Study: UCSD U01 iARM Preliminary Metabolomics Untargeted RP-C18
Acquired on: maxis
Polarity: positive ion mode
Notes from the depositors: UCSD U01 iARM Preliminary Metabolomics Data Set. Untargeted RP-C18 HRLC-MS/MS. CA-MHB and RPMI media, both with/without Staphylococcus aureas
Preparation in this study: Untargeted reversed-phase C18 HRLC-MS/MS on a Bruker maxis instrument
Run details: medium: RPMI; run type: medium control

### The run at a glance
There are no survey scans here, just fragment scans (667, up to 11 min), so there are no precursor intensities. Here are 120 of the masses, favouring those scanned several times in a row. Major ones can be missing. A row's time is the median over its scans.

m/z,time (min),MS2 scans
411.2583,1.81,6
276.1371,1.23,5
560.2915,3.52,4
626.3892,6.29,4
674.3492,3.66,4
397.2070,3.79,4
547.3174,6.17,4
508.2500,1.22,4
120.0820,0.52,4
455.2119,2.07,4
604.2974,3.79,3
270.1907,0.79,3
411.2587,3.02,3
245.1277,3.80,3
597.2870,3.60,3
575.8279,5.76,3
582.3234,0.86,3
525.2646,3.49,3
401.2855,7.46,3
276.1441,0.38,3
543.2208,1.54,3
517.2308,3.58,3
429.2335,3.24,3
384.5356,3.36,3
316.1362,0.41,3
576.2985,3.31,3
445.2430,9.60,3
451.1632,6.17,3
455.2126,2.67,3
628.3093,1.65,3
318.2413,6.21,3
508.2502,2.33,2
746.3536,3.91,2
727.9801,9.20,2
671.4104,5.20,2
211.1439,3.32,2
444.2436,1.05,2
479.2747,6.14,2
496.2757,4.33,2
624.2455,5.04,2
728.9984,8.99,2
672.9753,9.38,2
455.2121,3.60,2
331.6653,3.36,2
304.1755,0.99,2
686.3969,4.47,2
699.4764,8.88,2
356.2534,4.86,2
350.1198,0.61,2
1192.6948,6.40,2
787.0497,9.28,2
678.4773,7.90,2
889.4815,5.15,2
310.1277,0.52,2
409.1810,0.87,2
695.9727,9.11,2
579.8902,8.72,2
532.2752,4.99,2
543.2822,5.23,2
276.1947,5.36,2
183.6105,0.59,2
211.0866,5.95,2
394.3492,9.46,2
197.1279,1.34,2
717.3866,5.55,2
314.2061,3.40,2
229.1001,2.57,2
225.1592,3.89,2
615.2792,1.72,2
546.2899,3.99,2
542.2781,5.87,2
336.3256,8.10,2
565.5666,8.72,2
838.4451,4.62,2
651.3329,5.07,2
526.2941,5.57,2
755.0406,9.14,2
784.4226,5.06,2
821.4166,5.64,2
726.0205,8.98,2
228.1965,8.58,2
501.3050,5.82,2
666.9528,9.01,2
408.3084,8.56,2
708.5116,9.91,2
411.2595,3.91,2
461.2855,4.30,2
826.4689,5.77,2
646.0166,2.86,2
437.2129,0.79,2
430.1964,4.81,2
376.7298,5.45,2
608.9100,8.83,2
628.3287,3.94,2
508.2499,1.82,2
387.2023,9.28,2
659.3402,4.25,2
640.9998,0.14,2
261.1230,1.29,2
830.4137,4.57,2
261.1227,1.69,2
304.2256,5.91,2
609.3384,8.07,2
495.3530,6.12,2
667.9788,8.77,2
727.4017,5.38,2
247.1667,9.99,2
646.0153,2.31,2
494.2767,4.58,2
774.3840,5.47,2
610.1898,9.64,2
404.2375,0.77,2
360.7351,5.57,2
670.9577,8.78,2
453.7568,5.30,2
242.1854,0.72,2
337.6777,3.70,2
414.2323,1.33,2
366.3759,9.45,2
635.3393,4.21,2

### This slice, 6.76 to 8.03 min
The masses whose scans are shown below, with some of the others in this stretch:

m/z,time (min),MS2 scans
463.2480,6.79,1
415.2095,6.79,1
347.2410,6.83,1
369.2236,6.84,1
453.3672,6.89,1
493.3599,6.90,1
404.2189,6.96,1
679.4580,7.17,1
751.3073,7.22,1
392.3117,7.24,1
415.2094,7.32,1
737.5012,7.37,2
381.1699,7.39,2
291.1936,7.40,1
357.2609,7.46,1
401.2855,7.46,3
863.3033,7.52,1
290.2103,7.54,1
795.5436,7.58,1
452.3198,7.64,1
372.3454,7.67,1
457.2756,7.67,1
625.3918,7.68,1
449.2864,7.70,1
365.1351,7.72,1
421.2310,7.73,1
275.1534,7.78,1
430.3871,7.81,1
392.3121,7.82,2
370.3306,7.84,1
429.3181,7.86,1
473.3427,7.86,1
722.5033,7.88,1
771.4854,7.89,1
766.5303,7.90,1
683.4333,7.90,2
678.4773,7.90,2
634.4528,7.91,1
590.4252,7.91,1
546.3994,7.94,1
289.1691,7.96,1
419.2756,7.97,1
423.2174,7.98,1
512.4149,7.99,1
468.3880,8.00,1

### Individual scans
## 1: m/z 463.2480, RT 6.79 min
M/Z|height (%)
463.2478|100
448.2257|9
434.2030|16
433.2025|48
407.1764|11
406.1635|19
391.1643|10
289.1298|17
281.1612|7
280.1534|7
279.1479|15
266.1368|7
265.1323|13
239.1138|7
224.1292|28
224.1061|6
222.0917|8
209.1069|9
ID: Tentative composition C30H31N4O+. A better scan would help confirm this.
Peak formulas, by exact mass: 463.2478 = precursor; 433.2025 = C28H25N4O+ (loss of C2H6); 279.1479 = C18H19N2O+; 265.1323 = C17H17N2O+; 222.0917 = C15H12NO+; 209.1069 = C14H13N2+

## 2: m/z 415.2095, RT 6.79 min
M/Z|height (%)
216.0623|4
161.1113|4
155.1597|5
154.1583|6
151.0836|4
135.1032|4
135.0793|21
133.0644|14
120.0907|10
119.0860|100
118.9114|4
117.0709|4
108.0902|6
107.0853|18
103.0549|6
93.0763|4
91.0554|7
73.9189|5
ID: Tentative composition C24H31O6+.
Peak formulas, by exact mass: 135.1032 = C6H15O3+; 135.0793 = C9H11O+; 133.0644 = C9H9O+; 119.0860 = C9H11+; 107.0853 = C8H11+; 103.0549 = C8H7+; 91.0554 = C7H7+

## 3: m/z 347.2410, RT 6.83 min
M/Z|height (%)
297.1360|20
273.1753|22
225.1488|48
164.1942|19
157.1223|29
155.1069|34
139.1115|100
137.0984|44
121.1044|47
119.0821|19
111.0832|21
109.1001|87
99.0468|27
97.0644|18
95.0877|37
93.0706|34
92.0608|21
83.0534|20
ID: Small ions: 137.0984 C9H13O+, 95.0877 C7H11+. No confident formula. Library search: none.

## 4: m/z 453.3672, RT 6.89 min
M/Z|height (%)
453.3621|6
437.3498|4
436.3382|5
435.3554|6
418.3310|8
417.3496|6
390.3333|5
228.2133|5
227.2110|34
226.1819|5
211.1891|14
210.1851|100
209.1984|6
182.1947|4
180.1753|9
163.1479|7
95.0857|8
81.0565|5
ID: Tentative composition C26H49N2O4+.
Peak formulas, by exact mass: 435.3554 = C26H47N2O3+ (loss of H2O); 418.3310 = C26H44NO3+ (loss of H2O + NH3); 417.3496 = C26H45N2O2+ (loss of 2 H2O); 227.2110 = C13H27N2O+; 226.1819 = C13H24NO2+; 210.1851 = C13H24NO+; 180.1753 = C12H22N+; 163.1479 = C12H19+; 95.0857 = C7H11+

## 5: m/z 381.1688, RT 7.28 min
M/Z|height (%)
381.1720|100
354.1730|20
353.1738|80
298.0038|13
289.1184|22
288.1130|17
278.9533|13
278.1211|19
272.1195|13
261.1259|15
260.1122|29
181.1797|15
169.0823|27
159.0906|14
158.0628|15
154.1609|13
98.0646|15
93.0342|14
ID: Losses from the precursor: CO to 353.1738. Small ions: 154.1609 C10H20N+. No confident formula. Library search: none.

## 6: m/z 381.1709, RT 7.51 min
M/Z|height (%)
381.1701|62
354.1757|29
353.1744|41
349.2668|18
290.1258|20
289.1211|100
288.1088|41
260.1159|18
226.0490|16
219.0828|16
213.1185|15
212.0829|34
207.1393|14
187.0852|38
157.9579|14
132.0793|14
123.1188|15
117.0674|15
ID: Losses from the precursor: CO to 353.1744. Small ions: 123.1188 C9H15+. No confident formula. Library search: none.

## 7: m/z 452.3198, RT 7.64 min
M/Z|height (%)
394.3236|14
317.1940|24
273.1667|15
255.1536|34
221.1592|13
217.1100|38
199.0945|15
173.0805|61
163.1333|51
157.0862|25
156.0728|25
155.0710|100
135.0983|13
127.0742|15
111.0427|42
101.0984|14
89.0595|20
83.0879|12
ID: Tentative composition C22H46NO8+.
Peak formulas, by exact mass: 173.0805 = C8H13O4+; 163.1333 = C8H19O3+; 157.0862 = C8H13O3+; 155.0710 = C8H11O3+; 127.0742 = C7H11O2+; 111.0427 = C6H7O2+; 89.0595 = C4H9O2+

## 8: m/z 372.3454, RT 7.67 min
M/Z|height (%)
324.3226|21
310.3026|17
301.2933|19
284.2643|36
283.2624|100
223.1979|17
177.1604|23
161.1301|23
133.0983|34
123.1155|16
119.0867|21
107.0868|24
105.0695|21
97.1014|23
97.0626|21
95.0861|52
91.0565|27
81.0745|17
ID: Tentative composition C22H46NO3+. A better scan would help confirm this.

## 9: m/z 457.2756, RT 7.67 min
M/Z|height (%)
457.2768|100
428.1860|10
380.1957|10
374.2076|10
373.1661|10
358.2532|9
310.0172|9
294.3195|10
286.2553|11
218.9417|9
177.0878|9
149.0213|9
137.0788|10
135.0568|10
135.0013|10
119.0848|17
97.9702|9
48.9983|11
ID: Tentative composition C22H42NaO8+. This ion alone may not settle the call.

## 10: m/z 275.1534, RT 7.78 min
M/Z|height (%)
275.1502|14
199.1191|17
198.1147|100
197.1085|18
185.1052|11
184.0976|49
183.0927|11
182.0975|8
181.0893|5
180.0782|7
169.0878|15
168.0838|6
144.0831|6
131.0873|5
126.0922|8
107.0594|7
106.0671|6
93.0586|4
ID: Ion C19H19N2+, likely [M+H]+ of C19H18N2; structure open. Class: Benzene and substituted derivatives.
Peak formulas, by exact mass: 197.1085 = C13H13N2+ (loss of C6H6); 183.0927 = C12H11N2+ (loss of C7H8); 182.0975 = C13H12N+ (loss of C6H7N); 144.0831 = C10H10N+; 131.0873 = C10H11+; 107.0594 = C6H7N2+; 106.0671 = C7H8N+
Structure candidates for C19H18N2 [M+H]+, most likely first: PTPD, Cc1ccccc1Nc1ccc(Nc2ccccc2)cc1 (0.21); 4-N-(3-methylphenyl)-1-N-phenylbenzene-1,4-diamine, Cc1cccc(Nc2ccc(Nc3ccccc3)cc2)c1 (0.12); 4-N-(4-methylphenyl)-1-N-phenylbenzene-1,4-diamine, Cc1ccc(Nc2ccc(Nc3ccccc3)cc2)cc1 (0.10); none of these (0.57)

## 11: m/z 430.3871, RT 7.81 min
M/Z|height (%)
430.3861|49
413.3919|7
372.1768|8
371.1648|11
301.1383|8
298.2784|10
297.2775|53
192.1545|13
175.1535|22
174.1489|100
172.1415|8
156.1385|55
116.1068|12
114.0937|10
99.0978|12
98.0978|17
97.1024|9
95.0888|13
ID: Tentative composition C25H52NO4+. A better scan would help confirm this.
Peak formulas, by exact mass: 430.3861 = precursor; 297.2775 = C19H37O2+; 174.1489 = C9H20NO2+; 156.1385 = C9H18NO+; 116.1068 = C6H14NO+; 98.0978 = C6H12N+; 97.1024 = C7H13+
Structure candidates, most likely first: bis(2-hydroxyethyl)-methyl-(2-octadecanoyloxyethyl)azanium, CCCCCCCCCCCCCCCCCC(=O)OCC[N+](C)(CCO)CCO as [M]+ (0.49); 2-(2-prop-2-enoxyethoxy)ethyl octadecanoate, C=CCOCCOCCOC(=O)CCCCCCCCCCCCCCCCC as [M+NH4]+ (0.03); 2-[2-[2-(methylamino)ethoxy]ethoxy]ethyl octadecanoate, CCCCCCCCCCCCCCCCCC(=O)OCCOCCOCCNC as [M+H]+ (0.03); none of these (0.45)

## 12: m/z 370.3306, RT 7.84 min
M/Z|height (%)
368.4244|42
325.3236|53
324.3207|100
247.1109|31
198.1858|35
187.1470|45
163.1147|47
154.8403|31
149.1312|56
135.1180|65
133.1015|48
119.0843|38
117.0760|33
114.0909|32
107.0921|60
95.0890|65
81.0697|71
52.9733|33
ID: Small ions: 135.1180 C10H15+. No confident formula. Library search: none.

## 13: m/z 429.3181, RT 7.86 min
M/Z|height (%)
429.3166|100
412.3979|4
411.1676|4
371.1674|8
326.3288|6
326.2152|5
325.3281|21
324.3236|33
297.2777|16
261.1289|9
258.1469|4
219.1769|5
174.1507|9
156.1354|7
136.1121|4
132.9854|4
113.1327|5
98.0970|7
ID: Losses from the precursor: C5H8O4 to 297.2777. Small ions: 113.1327 C8H17+, 98.0970 C6H12N+. No confident formula. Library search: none.

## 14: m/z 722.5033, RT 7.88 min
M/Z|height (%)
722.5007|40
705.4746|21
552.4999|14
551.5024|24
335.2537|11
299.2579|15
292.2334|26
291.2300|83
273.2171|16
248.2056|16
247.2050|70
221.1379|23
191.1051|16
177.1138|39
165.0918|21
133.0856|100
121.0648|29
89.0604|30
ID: [M+NH4]+ of C37H68O12; best candidate, uncertain: CCCCCCCCCc1ccc(OCCOCCOCCOCCOCCOCCOCCOCCOCCOCCOCCO)cc1. A better scan would help confirm this.
Peak formulas, by exact mass: 722.5007 = precursor; 705.4746 = C37H69O12+ (loss of NH3); 552.4999 = C34H66NO4+; 551.5024 = C35H67O4+; 299.2579 = C18H35O3+; 291.2300 = C19H31O2+; 247.2050 = C17H27O+; 221.1379 = C10H21O5+; 177.1138 = C8H17O4+; 165.0918 = C10H13O2+; 133.0856 = C6H13O3+; 121.0648 = C8H9O+; 89.0604 = C4H9O2+
Structure candidates for C37H68O12 [M+NH4]+, most likely first: CCCCCCCCCc1ccc(OCCOCCOCCOCCOCCOCCOCCOCCOCCOCCOCCO)cc1 (0.59); CCC(C)CCC(CC)c1ccc(OCCOCCOCCOCCOCCOCCOCCOCCOCCOCCOCCO)cc1 (0.07); CCCCCCC(C)(C)c1ccc(OCCOCCOCCOCCOCCOCCOCCOCCOCCOCCOCCO)cc1 (0.04); none of these (0.30)

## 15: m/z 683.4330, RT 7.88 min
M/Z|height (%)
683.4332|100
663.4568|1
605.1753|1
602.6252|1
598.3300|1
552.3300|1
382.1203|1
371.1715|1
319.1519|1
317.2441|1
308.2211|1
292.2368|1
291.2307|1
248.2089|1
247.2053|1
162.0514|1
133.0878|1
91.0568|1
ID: Tentative composition C35H64NaO11+. This ion alone may not settle the call.

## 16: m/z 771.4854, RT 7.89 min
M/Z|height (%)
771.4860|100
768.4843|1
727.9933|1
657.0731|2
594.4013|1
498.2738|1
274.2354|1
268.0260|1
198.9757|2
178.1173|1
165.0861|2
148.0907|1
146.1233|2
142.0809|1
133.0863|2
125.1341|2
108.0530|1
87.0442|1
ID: Tentative composition C39H72NaO13+. This ion alone may not settle the call.

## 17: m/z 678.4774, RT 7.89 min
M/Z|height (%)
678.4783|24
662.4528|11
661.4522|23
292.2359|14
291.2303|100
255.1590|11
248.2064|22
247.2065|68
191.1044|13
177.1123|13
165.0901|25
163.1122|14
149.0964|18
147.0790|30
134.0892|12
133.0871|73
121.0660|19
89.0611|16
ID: [M+NH4]+ of C35H64O11; a weak lead is CCCCCCCCCc1ccc(OCCOCCOCCOCCOCCOCCOCCOCCOCCOCCO)cc1 or something close to it.
Peak formulas, by exact mass: 678.4783 = precursor; 661.4522 = C35H65O11+ (loss of NH3); 291.2303 = C19H31O2+; 255.1590 = C14H23O4+; 247.2065 = C17H27O+; 177.1123 = C8H17O4+; 165.0901 = C10H13O2+; 163.1122 = C11H15O+; 149.0964 = C10H13O+; 133.0871 = C6H13O3+; 121.0660 = C8H9O+; 89.0611 = C4H9O2+
Structure candidates for C35H64O11 [M+NH4]+, most likely first: CCCCCCCCCc1ccc(OCCOCCOCCOCCOCCOCCOCCOCCOCCOCCO)cc1 (0.27); CCCCCCC(C)(C)c1ccc(OCCOCCOCCOCCOCCOCCOCCOCCOCCOCCO)cc1 (0.16); CC(C)CC(C)CC(C)c1ccc(OCCOCCOCCOCCOCCOCCOCCOCCOCCOCCO)cc1 (0.04); none of these (0.53)

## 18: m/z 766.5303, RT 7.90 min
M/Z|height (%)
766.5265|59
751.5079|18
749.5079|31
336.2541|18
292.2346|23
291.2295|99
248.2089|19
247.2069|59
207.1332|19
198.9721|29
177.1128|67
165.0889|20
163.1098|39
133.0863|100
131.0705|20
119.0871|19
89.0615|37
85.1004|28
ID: Likely CCCCCCCCCc1ccc(OCCOCCOCCOCCOCCOCCOCCOCCOCCOCCOCCOCCO)cc1 (C39H72O13, [M+NH4]+).
Peak formulas, by exact mass: 766.5265 = precursor; 749.5079 = C39H73O13+ (loss of NH3); 336.2541 = C20H34NO3+; 247.2069 = C17H27O+ (*CCOc1ccc(CCCCCCCCC)cc1); 177.1128 = C8H17O4+ (*CCOCCOCCOCCO); 133.0863 = C6H13O3+ (*CCOCCOCCO); 131.0705 = C6H11O3+; 119.0871 = C9H11+; 89.0615 = C4H9O2+ (*CCOCCO); 85.1004 = C6H13+ (*CCCCCC)
Structure candidates for C39H72O13 [M+NH4]+, most likely first: CCCCCCCCCc1ccc(OCCOCCOCCOCCOCCOCCOCCOCCOCCOCCOCCOCCO)cc1 (0.71); none of these (0.29)

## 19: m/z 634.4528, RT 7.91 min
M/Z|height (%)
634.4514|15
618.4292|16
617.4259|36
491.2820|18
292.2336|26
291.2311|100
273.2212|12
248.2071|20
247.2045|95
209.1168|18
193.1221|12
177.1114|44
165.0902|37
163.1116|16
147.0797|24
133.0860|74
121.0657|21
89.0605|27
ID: [M+NH4]+ of C33H60O10; best candidate, uncertain: Nonoxynol-9, CCCCCCCCCc1ccc(OCCOCCOCCOCCOCCOCCOCCOCCOCCO)cc1. Class: Phenol ethers.
Peak formulas, by exact mass: 634.4514 = precursor; 617.4259 = C33H61O10+ (loss of NH3); 491.2820 = C24H43O10+; 291.2311 = C19H31O2+; 273.2212 = C19H29O+; 247.2045 = C17H27O+; 209.1168 = C12H17O3+; 193.1221 = C12H17O2+; 177.1114 = C8H17O4+; 165.0902 = C10H13O2+; 163.1116 = C11H15O+; 147.0797 = C10H11O+; 133.0860 = C6H13O3+; 121.0657 = C8H9O+; 89.0605 = C4H9O2+
Structure candidates for C33H60O10 [M+NH4]+, most likely first: Nonoxynol-9, CCCCCCCCCc1ccc(OCCOCCOCCOCCOCCOCCOCCOCCOCCO)cc1 (0.53); CCC(C)CCC(CC)c1ccc(OCCOCCOCCOCCOCCOCCOCCOCCOCCO)cc1 (0.07); CCC(C)CC(C)(CC)c1ccc(OCCOCCOCCOCCOCCOCCOCCOCCOCCO)cc1 (0.06); CCCCCCC(C)(C)c1ccc(OCCOCCOCCOCCOCCOCCOCCOCCOCCO)cc1 (0.05); none of these (0.29)

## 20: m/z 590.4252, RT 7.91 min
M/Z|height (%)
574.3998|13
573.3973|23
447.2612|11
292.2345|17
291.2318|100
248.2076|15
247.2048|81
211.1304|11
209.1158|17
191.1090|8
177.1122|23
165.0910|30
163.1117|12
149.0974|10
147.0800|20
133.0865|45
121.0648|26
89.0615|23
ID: [M+NH4]+ of C31H56O9; a weak lead is CCCCCCCCCc1ccc(OCCOCCOCCOCCOCCOCCOCCOCCO)cc1 or something close to it. Class: Benzene and substituted derivatives.
Peak formulas, by exact mass: 574.3998 = C30H56NO9+ (loss of CH4); 573.3973 = C31H57O9+ (loss of NH3); 447.2612 = C22H39O9+; 291.2318 = C19H31O2+; 247.2048 = C17H27O+; 209.1158 = C12H17O3+; 191.1090 = C12H15O2+; 165.0910 = C10H13O2+; 163.1117 = C11H15O+; 149.0974 = C10H13O+; 147.0800 = C10H11O+; 121.0648 = C8H9O+
Structure candidates for C31H56O9 [M+NH4]+, most likely first: CCCCCCC(C)(C)c1ccc(OCCOCCOCCOCCOCCOCCOCCOCCO)cc1 (0.19); CCCCCCCCCc1ccc(OCCOCCOCCOCCOCCOCCOCCOCCO)cc1 (0.19); none of these (0.62)

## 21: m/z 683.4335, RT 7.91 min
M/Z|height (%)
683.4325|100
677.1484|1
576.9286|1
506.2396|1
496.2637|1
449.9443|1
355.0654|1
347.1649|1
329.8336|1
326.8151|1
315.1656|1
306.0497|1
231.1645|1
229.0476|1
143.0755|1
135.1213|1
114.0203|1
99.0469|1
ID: Elutes with scan 17, and the two masses fit one molecule, C35H64O11, as [M+NH4]+ there and [M+Na]+ here. So this ion is probably C35H64NaO11+.

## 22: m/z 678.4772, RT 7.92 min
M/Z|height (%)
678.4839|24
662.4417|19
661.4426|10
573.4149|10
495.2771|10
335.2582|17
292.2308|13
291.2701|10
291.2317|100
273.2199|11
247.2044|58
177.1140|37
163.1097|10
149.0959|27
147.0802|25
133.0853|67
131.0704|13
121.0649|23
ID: [M+NH4]+ of C35H64O11; a weak lead is CCCCCCCCCc1ccc(OCCOCCOCCOCCOCCOCCOCCOCCOCCOCCO)cc1 or something close to it. Class: Phenol ethers.
Peak formulas, by exact mass: 678.4839 = precursor; 495.2771 = C23H43O11+; 335.2582 = C21H35O3+; 292.2308 = C18H30NO2+; 291.2701 = C20H35O+; 291.2317 = C19H31O2+; 273.2199 = C19H29O+; 247.2044 = C17H27O+; 177.1140 = C8H17O4+; 149.0959 = C10H13O+; 147.0802 = C10H11O+; 133.0853 = C6H13O3+; 131.0704 = C6H11O3+; 121.0649 = C8H9O+
Structure candidates for C35H64O11 [M+NH4]+, most likely first: CCCCCCCCCc1ccc(OCCOCCOCCOCCOCCOCCOCCOCCOCCOCCO)cc1 (0.33); CC(C)CC(C)CC(C)c1ccc(OCCOCCOCCOCCOCCOCCOCCOCCOCCOCCO)cc1 (0.06); CCC(C)CCC(CC)c1ccc(OCCOCCOCCOCCOCCOCCOCCOCCOCCOCCO)cc1 (0.06); CCCCCCC(C)(C)c1ccc(OCCOCCOCCOCCOCCOCCOCCOCCOCCOCCO)cc1 (0.04); CC(C)CCCCCCc1ccc(OCCOCCOCCOCCOCCOCCOCCOCCOCCOCCO)cc1 (0.03); none of these (0.48)

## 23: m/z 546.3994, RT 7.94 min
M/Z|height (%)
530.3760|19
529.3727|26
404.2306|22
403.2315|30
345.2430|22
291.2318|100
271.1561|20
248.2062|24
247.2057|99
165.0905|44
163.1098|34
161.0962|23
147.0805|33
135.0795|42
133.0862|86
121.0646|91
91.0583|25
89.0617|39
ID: Tentative composition C29H56NO8+. A better scan would help confirm this.
Peak formulas, by exact mass: 530.3760 = C28H52NO8+ (loss of CH4); 529.3727 = C29H53O8+ (loss of NH3); 404.2306 = C19H34NO8+; 403.2315 = C20H35O8+; 291.2318 = C19H31O2+; 271.1561 = C14H23O5+; 247.2057 = C17H27O+; 165.0905 = C10H13O2+; 161.0962 = C11H13O+; 147.0805 = C10H11O+; 135.0795 = C9H11O+; 121.0646 = C8H9O+

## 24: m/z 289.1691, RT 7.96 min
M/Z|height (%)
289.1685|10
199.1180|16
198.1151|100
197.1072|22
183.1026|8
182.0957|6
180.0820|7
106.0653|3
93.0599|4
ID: [M+H]+ of C20H20N2; best candidate, uncertain: DTPD, Cc1ccccc1Nc1ccc(Nc2ccccc2C)cc1. Class: Benzene and substituted derivatives.
Peak formulas, by exact mass: 289.1685 = precursor; 197.1072 = C13H13N2+ (loss of C7H8); 182.0957 = C13H12N+; 180.0820 = C13H10N+
Structure candidates for C20H20N2 [M+H]+, most likely first: DTPD, Cc1ccccc1Nc1ccc(Nc2ccccc2C)cc1 (0.68); 1-N,4-N-bis(4-methylphenyl)benzene-1,4-diamine, Cc1ccc(Nc2ccc(Nc3ccc(C)cc3)cc2)cc1 (0.08); 1-N,4-N-bis(3-methylphenyl)benzene-1,4-diamine, Cc1cccc(Nc2ccc(Nc3cccc(C)c3)cc2)c1 (0.03); none of these (0.21)

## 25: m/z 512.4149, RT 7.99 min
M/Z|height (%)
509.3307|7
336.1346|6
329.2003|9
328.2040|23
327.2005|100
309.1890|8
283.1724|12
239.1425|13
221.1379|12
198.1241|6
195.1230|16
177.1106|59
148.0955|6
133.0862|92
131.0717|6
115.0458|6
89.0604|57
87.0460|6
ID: Ion C26H58NO8+, likely [M+NH4]+ of C26H54O8; structure open.
Peak formulas, by exact mass: 327.2005 = C14H31O8+; 221.1379 = C10H21O5+; 195.1230 = C8H19O5+; 133.0862 = C6H13O3+; 131.0717 = C6H11O3+; 89.0604 = C4H9O2+; 87.0460 = C4H7O2+
Structure candidates for C26H54O8 [M+NH4]+, most likely first: Dodecylheptaglycol, CCCCCCCCCCCCOCCOCCOCCOCCOCCOCCOCCO (0.44); none of these (0.56)

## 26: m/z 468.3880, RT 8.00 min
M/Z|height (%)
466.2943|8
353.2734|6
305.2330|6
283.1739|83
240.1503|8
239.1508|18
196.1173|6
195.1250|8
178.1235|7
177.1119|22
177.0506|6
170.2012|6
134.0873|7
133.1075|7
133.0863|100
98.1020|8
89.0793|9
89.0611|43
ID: Tentative composition C24H54NO7+.
Peak formulas, by exact mass: 283.1739 = C12H27O7+; 239.1508 = C10H23O6+; 196.1173 = C7H18NO5+; 195.1250 = C8H19O5+; 178.1235 = C11H16NO+
Structure candidates for C24H50O7 [M+NH4]+, most likely first: Hexaethylene glycol monododecyl ether, CCCCCCCCCCCCOCCOCCOCCOCCOCCOCCO (0.38); none of these (0.62)

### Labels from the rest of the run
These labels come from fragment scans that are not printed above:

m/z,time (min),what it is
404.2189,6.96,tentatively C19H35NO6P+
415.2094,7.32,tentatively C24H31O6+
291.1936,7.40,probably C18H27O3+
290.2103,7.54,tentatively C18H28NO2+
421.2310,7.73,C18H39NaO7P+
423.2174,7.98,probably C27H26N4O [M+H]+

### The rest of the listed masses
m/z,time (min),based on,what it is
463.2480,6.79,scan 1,tentatively C30H31N4O+
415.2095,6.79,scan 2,tentatively C24H31O6+
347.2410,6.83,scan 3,unlabelled
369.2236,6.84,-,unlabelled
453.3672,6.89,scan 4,tentatively C26H49N2O4+
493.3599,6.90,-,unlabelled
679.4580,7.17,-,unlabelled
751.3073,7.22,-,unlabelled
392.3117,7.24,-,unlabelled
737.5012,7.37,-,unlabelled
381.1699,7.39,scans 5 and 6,unlabelled
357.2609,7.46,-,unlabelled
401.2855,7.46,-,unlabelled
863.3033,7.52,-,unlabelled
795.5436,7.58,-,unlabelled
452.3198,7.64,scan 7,tentatively C22H46NO8+
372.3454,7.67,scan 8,tentatively C22H46NO3+
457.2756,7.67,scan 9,tentatively C22H42NaO8+
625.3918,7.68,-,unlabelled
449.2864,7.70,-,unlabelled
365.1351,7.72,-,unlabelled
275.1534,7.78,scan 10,probably C19H18N2 [M+H]+
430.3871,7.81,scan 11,tentatively C25H52NO4+
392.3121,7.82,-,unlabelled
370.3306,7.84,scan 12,unlabelled
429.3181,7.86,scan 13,unlabelled
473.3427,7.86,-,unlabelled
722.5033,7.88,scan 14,"tentatively CCCCCCCCCc1ccc(OCCOCCOCCOCCOCCOCCOCCOCCOCCOCCOCCO)cc1, C37H68O12 [M+NH4]+, usually a lab contaminant"
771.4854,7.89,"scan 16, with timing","probably [M+Na]+ of the molecule that gives 766.5303 (C39H72O13), usually a lab contaminant"
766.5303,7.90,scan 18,"likely CCCCCCCCCc1ccc(OCCOCCOCCOCCOCCOCCOCCOCCOCCOCCOCCOCCO)cc1, C39H72O13 [M+NH4]+, usually a lab contaminant"
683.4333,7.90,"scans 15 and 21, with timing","probably [M+Na]+ of the molecule that gives 678.4773 (C35H64O11), usually a lab contaminant"
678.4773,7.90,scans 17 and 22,"tentatively CCCCCCCCCc1ccc(OCCOCCOCCOCCOCCOCCOCCOCCOCCOCCO)cc1 or an isomer, C35H64O11 [M+NH4]+, usually a lab contaminant"
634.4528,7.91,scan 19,"tentatively Nonoxynol-9, C33H60O10 [M+NH4]+, usually a lab contaminant"
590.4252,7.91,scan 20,"tentatively CCCCCCCCCc1ccc(OCCOCCOCCOCCOCCOCCOCCOCCO)cc1 or an isomer, C31H56O9 [M+NH4]+, usually a lab contaminant"
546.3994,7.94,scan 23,"tentatively C29H56NO8+, in a PEG-type series, so probably a contaminant"
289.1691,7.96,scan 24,"tentatively DTPD, C20H20N2 [M+H]+, usually a lab contaminant"
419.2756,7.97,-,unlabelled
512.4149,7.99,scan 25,probably C26H54O8 [M+NH4]+
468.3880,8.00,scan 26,tentatively C24H54NO7+

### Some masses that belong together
- At 7.90 min, 2 masses probably come from one molecule, likely CCCCCCCCCc1ccc(OCCOCCOCCOCCOCCOCCOCCOCCOCCOCCOCCOCCO)cc1 (C39H72O13), usually a lab contaminant: 766.5303 [M+NH4]+ and 771.4854 [M+Na]+.
- At 7.90 min, 2 masses probably come from one molecule, tentatively CCCCCCCCCc1ccc(OCCOCCOCCOCCOCCOCCOCCOCCOCCOCCO)cc1 or an isomer (C35H64O11), usually a lab contaminant: 678.4773 [M+NH4]+ and 683.4333 [M+Na]+.